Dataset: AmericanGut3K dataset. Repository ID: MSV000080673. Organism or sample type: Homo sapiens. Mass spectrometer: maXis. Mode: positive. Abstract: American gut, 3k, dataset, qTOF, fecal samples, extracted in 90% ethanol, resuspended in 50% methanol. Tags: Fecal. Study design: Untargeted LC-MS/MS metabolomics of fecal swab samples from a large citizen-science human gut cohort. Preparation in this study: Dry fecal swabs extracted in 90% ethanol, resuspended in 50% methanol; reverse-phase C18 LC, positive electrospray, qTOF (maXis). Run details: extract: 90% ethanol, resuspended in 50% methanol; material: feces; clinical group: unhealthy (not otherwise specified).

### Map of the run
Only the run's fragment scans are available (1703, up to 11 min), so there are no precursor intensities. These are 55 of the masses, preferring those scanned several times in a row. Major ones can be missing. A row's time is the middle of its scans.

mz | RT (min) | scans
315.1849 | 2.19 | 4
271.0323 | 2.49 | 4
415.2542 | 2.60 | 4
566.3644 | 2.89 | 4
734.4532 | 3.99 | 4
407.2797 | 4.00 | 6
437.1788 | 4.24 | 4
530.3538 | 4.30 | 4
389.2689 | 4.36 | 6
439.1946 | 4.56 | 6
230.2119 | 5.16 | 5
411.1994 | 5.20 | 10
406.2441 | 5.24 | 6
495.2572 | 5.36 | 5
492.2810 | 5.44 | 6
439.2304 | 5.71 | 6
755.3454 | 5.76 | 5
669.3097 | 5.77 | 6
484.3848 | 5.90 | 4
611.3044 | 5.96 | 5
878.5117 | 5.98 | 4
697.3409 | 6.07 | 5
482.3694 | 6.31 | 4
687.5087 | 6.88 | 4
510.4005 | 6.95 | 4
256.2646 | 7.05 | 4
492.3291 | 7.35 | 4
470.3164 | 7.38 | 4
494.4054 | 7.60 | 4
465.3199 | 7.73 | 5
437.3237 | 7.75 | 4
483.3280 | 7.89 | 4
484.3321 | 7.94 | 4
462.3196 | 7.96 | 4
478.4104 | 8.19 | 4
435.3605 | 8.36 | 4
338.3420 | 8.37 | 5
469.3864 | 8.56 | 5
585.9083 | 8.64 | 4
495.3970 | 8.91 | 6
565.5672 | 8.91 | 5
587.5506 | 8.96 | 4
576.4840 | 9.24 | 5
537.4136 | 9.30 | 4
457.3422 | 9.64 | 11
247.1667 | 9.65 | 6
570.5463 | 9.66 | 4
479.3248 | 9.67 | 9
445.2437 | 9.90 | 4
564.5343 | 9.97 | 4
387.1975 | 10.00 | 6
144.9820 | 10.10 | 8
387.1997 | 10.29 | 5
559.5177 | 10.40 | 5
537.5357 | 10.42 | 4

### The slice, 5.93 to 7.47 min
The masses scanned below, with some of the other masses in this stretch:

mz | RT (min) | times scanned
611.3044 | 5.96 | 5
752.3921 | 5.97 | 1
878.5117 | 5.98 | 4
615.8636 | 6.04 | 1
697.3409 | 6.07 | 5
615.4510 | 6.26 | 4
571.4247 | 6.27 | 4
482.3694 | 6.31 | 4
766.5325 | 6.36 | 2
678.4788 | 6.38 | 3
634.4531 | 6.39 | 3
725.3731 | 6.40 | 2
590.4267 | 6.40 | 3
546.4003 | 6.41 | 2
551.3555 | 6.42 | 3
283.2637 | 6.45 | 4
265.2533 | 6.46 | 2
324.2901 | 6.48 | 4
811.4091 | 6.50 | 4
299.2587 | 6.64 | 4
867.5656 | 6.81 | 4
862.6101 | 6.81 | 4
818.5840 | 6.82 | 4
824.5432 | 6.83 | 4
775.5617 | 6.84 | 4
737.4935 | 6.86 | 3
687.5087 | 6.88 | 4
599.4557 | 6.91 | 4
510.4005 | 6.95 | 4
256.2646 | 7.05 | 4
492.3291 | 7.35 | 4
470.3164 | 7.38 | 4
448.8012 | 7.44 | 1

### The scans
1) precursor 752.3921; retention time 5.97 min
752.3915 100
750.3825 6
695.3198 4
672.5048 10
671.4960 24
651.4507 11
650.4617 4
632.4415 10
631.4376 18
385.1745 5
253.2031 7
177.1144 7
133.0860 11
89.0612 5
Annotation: Not annotated.

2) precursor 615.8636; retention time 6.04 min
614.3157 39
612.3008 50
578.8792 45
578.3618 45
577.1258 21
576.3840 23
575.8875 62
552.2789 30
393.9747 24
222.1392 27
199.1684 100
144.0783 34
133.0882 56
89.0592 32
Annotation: Small ions: 89.0592 C4H9O2+. Commonly read as 89.0592 (polyethylene glycol unit), though other structures fit.

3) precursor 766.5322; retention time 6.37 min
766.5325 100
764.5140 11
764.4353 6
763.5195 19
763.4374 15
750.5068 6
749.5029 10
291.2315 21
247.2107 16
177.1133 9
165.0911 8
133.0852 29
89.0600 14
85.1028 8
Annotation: The ion is C39H76NO13+.

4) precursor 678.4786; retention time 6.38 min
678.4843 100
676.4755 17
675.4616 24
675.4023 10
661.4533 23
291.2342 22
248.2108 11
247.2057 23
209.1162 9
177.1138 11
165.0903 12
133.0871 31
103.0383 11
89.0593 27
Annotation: Losses from the precursor: NH3 to 661.4533. Small ions: 103.0383 C4H7O3+, 89.0593 C4H9O2+. Commonly read as 89.0593 (polyethylene glycol unit), though other structures fit.

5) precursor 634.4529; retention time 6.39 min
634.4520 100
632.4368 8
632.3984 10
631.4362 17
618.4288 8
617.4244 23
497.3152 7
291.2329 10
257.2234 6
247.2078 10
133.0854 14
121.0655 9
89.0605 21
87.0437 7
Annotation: The ion is C33H64NO10+. This scan alone may not settle the call. Confidence 0.98.
Fragment ions: 87.0437 C4H7O2+; 89.0605 C4H9O2+; 121.0655 C8H9O+; 291.2329 C19H31O2+; 617.4244 C33H61O10+; 634.4520 C33H64NO10+ (precursor)

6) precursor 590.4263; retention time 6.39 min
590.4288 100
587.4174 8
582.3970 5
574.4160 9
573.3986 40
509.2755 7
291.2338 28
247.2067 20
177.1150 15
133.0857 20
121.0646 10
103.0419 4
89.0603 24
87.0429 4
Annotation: Best ion formula, uncertain: C31H60NO9+. Confidence 0.79.
Fragment ions: 87.0429 C4H7O2+; 121.0646 C8H9O+; 247.2067 C17H27O+; 573.3986 C31H57O9+; 590.4288 C31H60NO9+ (precursor)

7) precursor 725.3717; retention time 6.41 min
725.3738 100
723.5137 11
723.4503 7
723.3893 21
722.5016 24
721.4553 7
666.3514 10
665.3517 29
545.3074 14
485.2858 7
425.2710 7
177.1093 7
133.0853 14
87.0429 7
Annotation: Best ion formula, uncertain: C35H58NaO14+. This scan alone may not settle the call.

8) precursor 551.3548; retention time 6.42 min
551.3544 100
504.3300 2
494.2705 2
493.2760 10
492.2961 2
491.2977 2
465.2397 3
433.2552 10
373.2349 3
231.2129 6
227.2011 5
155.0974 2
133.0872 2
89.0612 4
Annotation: Best ion formula, uncertain: C29H52NaO8+. Another ion of the same compound would help confirm this.

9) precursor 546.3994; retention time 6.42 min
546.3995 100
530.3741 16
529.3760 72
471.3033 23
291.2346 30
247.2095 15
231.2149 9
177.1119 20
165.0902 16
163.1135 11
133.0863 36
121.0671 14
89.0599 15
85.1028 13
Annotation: Likely formula C29H52O8 ([M+NH4]+, ion C29H56NO8+).

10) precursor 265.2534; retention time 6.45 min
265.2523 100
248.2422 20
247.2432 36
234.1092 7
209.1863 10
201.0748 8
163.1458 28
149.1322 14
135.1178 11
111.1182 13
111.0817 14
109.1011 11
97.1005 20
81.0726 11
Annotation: The ion is C18H33O+.

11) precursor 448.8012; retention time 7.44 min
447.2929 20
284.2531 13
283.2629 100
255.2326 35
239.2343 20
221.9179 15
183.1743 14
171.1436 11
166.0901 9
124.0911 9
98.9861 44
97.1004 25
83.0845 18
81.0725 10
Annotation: Small ions: 97.1004 C7H13+, 83.0845 C6H11+.

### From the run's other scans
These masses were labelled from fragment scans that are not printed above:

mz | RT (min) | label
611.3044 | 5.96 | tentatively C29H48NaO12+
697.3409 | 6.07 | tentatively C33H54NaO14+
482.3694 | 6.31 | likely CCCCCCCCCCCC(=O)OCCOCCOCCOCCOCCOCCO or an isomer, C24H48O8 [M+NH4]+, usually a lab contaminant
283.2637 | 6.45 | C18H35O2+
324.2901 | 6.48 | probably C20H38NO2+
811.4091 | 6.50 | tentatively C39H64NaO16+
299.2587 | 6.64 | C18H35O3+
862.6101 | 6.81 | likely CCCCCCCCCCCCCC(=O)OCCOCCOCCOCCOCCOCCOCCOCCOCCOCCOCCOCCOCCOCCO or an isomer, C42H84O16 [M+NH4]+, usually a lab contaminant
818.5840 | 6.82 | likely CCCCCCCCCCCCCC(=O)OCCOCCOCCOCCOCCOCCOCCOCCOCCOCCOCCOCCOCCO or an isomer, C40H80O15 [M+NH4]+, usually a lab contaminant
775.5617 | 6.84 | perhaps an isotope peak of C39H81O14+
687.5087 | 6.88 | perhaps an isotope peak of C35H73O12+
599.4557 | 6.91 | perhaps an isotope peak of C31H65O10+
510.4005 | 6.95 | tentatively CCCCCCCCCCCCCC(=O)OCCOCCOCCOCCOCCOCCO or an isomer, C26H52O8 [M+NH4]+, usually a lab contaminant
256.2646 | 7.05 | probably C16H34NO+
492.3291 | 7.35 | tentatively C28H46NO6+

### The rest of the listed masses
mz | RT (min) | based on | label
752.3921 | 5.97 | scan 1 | unknown
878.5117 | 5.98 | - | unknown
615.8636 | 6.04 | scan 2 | unknown
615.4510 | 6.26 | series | likely a PEG-type polymer or detergent, in a series 44.026 Da apart in neutral mass
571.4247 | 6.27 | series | likely a PEG-type polymer or detergent, in a series 44.026 Da apart in neutral mass
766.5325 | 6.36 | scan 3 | probably C39H76NO13+, in a PEG-type series, so probably a contaminant
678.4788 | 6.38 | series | likely a PEG-type polymer or detergent, in a series 44.026 Da apart in neutral mass
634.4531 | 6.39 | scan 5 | probably C33H64NO10+, in a PEG-type series, so probably a contaminant
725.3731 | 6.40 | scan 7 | tentatively C35H58NaO14+
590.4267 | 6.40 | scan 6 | tentatively C31H60NO9+, in a PEG-type series, so probably a contaminant
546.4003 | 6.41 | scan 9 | probably C29H52O8 [M+NH4]+, in a PEG-type series, so probably a contaminant
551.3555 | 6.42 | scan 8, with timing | probably [M+Na]+ of the molecule that gives 546.4003 (C29H52O8), in a PEG-type series, so probably a contaminant
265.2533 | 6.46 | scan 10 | probably C18H33O+
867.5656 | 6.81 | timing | probably [M+Na]+ of the molecule that gives 862.6101 (C42H84O16), usually a lab contaminant
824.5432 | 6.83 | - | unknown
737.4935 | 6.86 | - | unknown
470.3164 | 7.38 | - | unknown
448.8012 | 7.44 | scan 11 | unknown

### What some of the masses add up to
- At 6.41 min, 2 masses probably come from one molecule, C29H52O8, in a PEG-type series, so probably a contaminant: 546.4003 [M+NH4]+ and 551.3555 [M+Na]+.
- At 6.81 min, 2 masses probably come from one molecule, likely CCCCCCCCCCCCCC(=O)OCCOCCOCCOCCOCCOCCOCCOCCOCCOCCOCCOCCOCCOCCO or an isomer (C42H84O16), usually a lab contaminant: 862.6101 [M+NH4]+ and 867.5656 [M+Na]+.